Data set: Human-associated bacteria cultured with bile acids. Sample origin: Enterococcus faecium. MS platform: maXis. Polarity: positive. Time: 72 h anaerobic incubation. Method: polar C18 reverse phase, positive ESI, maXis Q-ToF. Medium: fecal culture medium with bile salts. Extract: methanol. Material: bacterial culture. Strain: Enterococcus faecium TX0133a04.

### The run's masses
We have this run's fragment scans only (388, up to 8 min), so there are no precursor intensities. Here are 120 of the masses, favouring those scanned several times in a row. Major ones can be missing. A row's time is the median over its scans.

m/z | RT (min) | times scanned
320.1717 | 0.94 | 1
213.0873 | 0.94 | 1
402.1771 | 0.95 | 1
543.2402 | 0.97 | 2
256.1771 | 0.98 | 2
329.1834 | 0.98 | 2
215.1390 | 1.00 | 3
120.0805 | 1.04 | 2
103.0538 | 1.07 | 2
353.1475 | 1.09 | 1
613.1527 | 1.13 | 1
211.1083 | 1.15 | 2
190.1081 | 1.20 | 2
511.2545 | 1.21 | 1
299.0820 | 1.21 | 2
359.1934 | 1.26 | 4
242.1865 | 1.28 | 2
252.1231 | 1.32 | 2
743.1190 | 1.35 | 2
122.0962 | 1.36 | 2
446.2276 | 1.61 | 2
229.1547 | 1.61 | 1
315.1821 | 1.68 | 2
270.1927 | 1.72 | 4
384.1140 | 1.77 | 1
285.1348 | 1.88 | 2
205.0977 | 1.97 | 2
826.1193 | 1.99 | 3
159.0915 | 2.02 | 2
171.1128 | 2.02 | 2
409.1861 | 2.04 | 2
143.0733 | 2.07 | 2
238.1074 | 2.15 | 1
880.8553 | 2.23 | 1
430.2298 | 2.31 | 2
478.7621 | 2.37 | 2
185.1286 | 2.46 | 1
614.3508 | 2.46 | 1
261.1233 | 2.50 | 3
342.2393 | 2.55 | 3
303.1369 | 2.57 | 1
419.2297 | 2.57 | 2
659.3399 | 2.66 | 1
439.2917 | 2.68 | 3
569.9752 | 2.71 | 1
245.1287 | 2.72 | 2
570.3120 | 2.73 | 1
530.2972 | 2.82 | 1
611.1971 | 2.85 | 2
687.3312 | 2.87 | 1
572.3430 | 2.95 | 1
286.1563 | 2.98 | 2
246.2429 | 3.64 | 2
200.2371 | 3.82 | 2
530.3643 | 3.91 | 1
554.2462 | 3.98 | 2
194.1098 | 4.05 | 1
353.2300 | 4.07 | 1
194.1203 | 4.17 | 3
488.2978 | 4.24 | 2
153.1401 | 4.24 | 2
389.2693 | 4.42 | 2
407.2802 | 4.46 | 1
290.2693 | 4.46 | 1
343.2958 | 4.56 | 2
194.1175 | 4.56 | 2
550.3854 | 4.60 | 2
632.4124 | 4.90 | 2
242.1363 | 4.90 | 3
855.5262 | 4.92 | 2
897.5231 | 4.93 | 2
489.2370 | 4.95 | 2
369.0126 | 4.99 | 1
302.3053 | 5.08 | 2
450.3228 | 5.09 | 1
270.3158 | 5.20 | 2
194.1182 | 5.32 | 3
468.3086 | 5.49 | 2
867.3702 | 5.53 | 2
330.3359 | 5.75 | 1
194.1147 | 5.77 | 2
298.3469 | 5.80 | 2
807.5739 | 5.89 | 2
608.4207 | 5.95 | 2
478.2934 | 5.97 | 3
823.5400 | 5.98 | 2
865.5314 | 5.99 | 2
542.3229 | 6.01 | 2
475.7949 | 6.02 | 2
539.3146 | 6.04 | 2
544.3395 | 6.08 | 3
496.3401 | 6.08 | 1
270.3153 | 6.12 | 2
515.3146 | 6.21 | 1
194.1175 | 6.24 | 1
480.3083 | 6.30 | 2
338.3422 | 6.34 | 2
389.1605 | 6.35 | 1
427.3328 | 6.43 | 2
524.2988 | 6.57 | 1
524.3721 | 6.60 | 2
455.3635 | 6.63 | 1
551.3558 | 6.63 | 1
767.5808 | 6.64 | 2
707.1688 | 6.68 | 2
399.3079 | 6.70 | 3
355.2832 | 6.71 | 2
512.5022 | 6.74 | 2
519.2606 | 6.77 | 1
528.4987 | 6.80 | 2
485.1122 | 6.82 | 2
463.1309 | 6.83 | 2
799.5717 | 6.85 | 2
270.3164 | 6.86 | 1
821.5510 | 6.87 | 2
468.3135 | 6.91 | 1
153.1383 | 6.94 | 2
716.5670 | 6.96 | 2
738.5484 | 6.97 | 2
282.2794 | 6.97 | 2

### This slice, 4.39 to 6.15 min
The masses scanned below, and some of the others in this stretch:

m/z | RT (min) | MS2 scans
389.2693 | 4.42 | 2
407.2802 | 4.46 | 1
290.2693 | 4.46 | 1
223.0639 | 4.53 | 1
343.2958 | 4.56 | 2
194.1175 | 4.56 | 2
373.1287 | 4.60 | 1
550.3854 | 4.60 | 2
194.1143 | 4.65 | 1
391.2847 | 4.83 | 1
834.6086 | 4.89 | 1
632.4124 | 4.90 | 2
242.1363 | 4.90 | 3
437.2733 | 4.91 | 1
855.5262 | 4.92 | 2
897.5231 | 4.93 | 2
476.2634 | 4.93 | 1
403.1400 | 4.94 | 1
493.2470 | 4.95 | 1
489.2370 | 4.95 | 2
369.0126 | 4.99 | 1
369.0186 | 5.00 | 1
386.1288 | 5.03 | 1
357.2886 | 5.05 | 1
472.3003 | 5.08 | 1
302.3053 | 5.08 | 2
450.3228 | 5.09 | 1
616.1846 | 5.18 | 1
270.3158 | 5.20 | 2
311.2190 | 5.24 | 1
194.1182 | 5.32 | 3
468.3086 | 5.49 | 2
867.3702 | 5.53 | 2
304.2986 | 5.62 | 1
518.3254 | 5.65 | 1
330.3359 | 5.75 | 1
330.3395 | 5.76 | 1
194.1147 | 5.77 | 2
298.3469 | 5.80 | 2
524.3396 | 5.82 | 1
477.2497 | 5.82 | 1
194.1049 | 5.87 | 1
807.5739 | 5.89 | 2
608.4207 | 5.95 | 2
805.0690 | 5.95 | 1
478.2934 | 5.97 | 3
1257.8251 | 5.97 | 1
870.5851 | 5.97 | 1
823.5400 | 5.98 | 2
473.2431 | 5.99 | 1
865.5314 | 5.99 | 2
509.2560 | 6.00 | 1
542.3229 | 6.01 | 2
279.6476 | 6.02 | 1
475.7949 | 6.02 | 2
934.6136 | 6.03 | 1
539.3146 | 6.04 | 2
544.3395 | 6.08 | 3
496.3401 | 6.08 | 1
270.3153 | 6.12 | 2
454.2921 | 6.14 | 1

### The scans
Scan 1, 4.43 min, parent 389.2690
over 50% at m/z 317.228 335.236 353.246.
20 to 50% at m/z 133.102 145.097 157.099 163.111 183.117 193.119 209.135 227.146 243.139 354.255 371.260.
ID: The ion is C24H37O4+. This scan alone may not settle the call.

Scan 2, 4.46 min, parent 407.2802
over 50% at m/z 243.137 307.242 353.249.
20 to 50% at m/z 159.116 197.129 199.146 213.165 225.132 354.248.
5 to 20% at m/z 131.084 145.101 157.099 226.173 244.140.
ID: The ion is C24H39O5+. This scan alone may not settle the call. Some main peaks are unassigned, so the spectrum may be mixed.

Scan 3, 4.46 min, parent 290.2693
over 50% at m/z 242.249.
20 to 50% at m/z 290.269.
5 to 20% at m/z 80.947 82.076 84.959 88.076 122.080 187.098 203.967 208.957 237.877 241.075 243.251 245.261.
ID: Tentative composition C16H36NO3+.

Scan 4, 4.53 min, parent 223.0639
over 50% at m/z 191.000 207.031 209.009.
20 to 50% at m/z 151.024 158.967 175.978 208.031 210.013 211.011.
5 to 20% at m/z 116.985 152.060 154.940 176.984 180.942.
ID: Tentative composition C9H19S3+. This scan alone may not settle the call. Some main peaks are unassigned, so the spectrum may be mixed.

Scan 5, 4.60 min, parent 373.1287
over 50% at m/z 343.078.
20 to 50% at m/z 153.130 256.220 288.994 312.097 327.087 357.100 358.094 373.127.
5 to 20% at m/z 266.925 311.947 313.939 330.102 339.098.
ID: Tentative composition C20H21O7+. Some main peaks are unassigned, so the spectrum may be mixed.

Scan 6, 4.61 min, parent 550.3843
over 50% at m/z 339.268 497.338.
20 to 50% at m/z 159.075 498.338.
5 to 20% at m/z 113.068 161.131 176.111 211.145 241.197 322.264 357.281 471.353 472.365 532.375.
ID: C30H52N3O6+; most likely C30H51N3O6 as [M+H]+. No structure assigned. Estimated probability 0.78. Likely class: Steroids and steroid derivatives.
Structure candidates for C30H51N3O6 [M+H]+, most likely first: Citrulline-DCA, CC(CCC(=O)NC(CCCNC(N)=O)C(=O)O)C1CCC2C3CCC4CC(O)CCC4(C)C3CC(O)C12C: 0.15; Citrulline-UDCA, CC(CCC(=O)NC(CCCNC(N)=O)C(=O)O)C1CCC2C3C(O)CC4CC(O)CCC4(C)C3CCC12C: 0.12; other: 0.73
Fragment ions: m/z 211.145 C11H19N2O2+; m/z 339.268 C24H35O+; m/z 472.365 C29H48N2O3+•; m/z 497.338 C30H45N2O4+ loss of 2 H2O + NH3; m/z 532.375 C30H50N3O5+ loss of H2O

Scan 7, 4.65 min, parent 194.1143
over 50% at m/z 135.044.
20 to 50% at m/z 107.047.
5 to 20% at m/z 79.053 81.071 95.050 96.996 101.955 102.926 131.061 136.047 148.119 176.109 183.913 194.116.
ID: Unknown.

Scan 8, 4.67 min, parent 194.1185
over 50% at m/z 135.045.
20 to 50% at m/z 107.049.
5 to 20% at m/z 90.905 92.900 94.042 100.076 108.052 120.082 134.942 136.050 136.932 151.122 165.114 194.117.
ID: The ion is C11H16NO2+. This scan alone may not settle the call.

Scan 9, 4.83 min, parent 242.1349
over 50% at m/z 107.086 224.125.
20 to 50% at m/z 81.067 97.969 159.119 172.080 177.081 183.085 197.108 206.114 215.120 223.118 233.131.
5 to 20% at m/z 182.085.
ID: Mass differences fit 2 H2O to 206.114.

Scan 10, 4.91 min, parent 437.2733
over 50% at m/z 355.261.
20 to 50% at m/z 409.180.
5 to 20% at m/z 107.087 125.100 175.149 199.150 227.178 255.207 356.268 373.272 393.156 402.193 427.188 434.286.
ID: Tentative composition C25H41O4S+. This scan alone may not settle the call. Estimated probability 0.74.
Fragment ions: m/z 199.150 C12H23S+; m/z 227.178 C17H23+; m/z 355.261 C24H35O2+; m/z 356.268 C24H36O2+•; m/z 373.272 C24H37O3+ loss of CH4OS

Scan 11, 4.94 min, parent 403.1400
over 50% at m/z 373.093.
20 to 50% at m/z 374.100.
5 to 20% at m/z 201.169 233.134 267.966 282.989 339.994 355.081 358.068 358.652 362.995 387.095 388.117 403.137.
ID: Tentatively Nobiletin, COc1ccc(-c2cc(=O)c3c(OC)c(OC)c(OC)c(OC)c3o2)cc1OC or a related isomer (C21H22O8, [M+H]+). Estimated probability 0.58.
Structure candidates for C21H22O8 [M+H]+, most likely first: Nobiletin, COc1ccc(-c2cc(=O)c3c(OC)c(OC)c(OC)c(OC)c3o2)cc1OC: 0.13; COc1ccc(OC)c(-c2cc(=O)c3c(OC)c(OC)c(OC)c(OC)c3o2)c1: 0.11; other: 0.76
Fragment ions: m/z 355.081 C19H15O7+; m/z 373.093 C19H17O8+ loss of C2H6; m/z 374.100 C19H18O8+•; m/z 403.137 C21H23O8+ precursor

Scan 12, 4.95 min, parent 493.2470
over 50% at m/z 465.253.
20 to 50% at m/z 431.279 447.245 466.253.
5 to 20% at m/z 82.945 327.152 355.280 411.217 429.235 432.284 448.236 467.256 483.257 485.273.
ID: Tentative composition C27H33N4O5+. This scan alone may not settle the call.

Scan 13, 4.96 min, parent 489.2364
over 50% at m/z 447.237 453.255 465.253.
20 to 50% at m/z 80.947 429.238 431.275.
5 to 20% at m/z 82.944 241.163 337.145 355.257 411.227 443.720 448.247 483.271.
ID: No confident match or formula.

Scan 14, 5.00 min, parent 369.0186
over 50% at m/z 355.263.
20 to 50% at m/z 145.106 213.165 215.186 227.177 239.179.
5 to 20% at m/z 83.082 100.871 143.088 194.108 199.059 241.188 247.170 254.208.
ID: No annotation.

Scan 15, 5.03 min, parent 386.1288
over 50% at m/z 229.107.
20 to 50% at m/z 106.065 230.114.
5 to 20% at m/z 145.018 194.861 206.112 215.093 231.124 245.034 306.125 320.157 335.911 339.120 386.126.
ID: C18H20N5O3S+; most likely C18H19N5O3S as [M+H]+. No structure assigned. This scan alone may not settle the call. Estimated probability 0.74.
Fragment ions: m/z 106.065 C7H8N+; m/z 229.107 C12H13N4O+; m/z 231.124 C12H15N4O+; m/z 386.126 C18H20N5O3S+ precursor

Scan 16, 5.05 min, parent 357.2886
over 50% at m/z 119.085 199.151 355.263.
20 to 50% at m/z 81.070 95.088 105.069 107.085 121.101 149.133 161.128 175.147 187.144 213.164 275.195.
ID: By mass alone: 149.133 C11H17+, 121.101 C9H13+, 119.085 C9H11+, 107.085 C8H11+, 105.069 C8H9+, 81.070 C6H9+.

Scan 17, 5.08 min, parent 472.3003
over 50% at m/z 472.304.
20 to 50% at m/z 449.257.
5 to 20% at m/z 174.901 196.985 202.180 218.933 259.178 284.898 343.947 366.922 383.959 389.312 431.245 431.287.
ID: Tentative composition C26H43NNaO5+. This scan alone may not settle the call. Some main peaks are unassigned, so the spectrum may be mixed.

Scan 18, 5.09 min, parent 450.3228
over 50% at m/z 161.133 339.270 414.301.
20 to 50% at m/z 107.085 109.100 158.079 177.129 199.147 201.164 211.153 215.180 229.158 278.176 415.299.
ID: The ion is C26H44NO5+.

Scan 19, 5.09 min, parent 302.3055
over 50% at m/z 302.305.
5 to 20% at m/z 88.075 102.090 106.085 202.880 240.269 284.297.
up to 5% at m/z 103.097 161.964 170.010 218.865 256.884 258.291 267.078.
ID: The ion is C18H40NO2+.

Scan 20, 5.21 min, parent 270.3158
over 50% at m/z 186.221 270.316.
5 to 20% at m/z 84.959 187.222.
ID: The ion is C18H40N+. This scan alone may not settle the call. Estimated probability 0.97.
Fragment ions: m/z 186.221 C12H28N+ loss of C6H12; m/z 270.316 C18H40N+ precursor

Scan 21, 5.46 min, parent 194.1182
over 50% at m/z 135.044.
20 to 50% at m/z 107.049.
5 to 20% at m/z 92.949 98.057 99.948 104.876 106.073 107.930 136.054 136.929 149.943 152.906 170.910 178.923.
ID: The ion is C11H16NO2+. This scan alone may not settle the call. Estimated probability 0.98.
Fragment ions: m/z 107.049 C7H7O+ loss of C4H9NO; m/z 135.044 C8H7O2+ loss of C3H9N

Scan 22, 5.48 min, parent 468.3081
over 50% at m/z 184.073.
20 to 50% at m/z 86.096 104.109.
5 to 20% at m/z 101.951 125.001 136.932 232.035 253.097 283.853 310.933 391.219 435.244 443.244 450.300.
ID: The ion is C22H47NO7P+.

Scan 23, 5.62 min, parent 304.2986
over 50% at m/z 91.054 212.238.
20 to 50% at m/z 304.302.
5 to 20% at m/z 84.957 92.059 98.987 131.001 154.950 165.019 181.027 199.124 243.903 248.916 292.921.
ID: Tentative composition C21H38N+. Estimated probability 0.89. Likely class: Benzene and substituted derivatives.
Fragment ions: m/z 91.054 C7H7+; m/z 212.238 C14H30N+ loss of C7H8; m/z 304.302 C21H38N+ precursor

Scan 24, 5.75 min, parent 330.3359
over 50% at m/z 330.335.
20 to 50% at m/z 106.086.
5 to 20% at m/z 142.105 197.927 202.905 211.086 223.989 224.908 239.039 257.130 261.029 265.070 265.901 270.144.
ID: Tentative composition C20H44NO2+.

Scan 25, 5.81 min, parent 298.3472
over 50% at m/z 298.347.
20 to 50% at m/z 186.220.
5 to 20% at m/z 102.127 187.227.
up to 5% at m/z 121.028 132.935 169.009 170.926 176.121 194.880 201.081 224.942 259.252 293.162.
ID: The ion is C20H44N+.

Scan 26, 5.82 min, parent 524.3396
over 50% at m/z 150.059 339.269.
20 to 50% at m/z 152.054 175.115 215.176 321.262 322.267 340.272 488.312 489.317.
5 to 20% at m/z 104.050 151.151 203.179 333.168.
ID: Tentatively Met-CDCA, CSCCC(NC(=O)CCC(C)C1CCC2C3C(O)CC4CC(O)CCC4(C)C3CCC12C)C(=O)O or a related isomer (C29H49NO5S, [M+H]+).

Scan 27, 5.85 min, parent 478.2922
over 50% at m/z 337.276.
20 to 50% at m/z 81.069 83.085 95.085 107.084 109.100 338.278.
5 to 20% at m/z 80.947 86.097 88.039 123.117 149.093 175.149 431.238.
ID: Tentative composition C23H45NO7P+.

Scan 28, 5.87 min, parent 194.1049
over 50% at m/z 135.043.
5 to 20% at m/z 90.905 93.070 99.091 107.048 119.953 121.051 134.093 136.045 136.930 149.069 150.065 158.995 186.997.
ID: By mass alone: 99.091 C5H11N2+.

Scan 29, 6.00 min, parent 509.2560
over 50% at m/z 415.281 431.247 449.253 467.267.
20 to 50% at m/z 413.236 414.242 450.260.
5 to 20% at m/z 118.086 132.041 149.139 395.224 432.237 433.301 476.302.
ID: By mass alone: 149.139 C5H17N4O+, 118.086 C5H12NO2+.

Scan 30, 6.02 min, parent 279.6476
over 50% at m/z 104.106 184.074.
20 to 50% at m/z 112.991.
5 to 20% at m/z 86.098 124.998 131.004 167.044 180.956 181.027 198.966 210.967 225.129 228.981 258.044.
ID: Not annotated.

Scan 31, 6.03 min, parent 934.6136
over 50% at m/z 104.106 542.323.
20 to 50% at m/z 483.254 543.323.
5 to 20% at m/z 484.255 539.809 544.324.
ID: Tentative composition C50H90NNaO11P+. This ion alone may not settle the call. Estimated probability 0.71.
Fragment ions: m/z 104.106 C5H14NO+

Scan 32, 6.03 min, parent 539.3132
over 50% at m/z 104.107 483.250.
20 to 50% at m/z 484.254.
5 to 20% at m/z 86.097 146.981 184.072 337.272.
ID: Mass differences fit C4H8 to 483.250. By mass alone: 104.107 C5H14NO+, 86.097 C5H12N+.

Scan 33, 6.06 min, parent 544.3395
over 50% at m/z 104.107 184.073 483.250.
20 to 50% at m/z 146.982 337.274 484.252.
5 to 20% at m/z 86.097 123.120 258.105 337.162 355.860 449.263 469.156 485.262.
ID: The ion is C28H51NO7P+. Estimated probability 0.98. Likely class: Glycerophospholipids.
Fragment ions: m/z 104.107 C5H14NO+; m/z 184.073 C5H15NO4P+; m/z 337.274 C21H37O3+; m/z 449.263 C22H42O7P+ loss of C6H9N; m/z 485.262 C25H42O7P+ loss of C3H9N

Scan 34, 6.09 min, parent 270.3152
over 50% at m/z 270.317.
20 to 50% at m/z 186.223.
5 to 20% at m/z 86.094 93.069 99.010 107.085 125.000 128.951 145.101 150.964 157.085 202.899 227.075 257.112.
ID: No annotation.

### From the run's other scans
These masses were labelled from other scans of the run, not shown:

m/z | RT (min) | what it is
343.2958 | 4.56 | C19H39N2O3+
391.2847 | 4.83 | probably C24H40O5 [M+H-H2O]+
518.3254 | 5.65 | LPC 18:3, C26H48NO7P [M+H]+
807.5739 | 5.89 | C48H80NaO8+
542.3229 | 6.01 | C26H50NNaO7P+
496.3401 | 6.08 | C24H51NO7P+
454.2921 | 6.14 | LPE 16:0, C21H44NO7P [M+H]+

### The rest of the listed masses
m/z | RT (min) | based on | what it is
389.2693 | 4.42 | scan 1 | probably C24H37O4+
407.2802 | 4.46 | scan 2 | probably C24H39O5+ (the spectrum may be mixed)
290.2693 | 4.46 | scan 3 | tentatively C16H36NO3+
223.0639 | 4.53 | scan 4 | tentatively C9H19S3+ (the spectrum may be mixed)
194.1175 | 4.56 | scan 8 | probably C11H16NO2+
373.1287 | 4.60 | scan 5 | tentatively C20H21O7+ (the spectrum may be mixed)
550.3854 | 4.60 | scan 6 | probably C30H51N3O6 [M+H]+
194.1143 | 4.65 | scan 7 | unlabelled
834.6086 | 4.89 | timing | probably [2M+NH4]+ of the molecule that gives 391.2847 (C24H40O5)
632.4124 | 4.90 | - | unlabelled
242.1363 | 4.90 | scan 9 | unlabelled
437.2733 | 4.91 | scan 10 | tentatively C25H41O4S+
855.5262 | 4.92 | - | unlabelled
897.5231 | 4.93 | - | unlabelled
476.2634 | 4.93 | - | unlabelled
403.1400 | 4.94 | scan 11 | tentatively Nobiletin or an isomer, C21H22O8 [M+H]+
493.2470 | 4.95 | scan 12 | tentatively C27H33N4O5+
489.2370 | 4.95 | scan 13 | unlabelled
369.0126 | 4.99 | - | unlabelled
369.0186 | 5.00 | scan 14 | unlabelled
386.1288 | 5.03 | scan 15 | probably C18H19N5O3S [M+H]+
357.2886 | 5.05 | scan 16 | unlabelled
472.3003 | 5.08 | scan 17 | tentatively C26H43NNaO5+ (the spectrum may be mixed)
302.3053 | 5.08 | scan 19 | probably C18H40NO2+
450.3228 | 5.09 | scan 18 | probably C26H44NO5+
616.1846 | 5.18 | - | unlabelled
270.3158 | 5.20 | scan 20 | probably C18H40N+
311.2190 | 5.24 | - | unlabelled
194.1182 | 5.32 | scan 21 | probably C11H16NO2+
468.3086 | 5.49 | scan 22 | probably C22H47NO7P+
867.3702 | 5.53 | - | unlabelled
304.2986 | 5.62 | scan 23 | tentatively C21H38N+
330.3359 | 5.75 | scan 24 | tentatively C20H44NO2+
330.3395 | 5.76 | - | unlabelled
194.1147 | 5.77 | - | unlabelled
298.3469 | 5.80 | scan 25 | probably C20H44N+
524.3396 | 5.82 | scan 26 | tentatively Met-CDCA or an isomer, C29H49NO5S [M+H]+
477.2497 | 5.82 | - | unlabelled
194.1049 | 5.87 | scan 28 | unlabelled
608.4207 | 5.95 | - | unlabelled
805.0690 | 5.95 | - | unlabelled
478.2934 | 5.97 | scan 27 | tentatively C23H45NO7P+
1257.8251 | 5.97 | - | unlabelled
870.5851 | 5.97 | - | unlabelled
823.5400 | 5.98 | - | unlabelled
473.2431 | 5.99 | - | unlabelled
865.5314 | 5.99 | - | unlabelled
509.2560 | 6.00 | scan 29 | unlabelled
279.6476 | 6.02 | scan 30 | unlabelled
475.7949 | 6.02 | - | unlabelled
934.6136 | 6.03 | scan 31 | tentatively C50H90NNaO11P+
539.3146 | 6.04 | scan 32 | unlabelled
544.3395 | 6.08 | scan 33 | C28H51NO7P+
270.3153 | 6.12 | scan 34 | unlabelled

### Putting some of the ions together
- At 4.83 min, 2 masses probably come from one molecule, C24H40O5: 391.2847 [M+H-H2O]+ and 834.6086 [2M+NH4]+.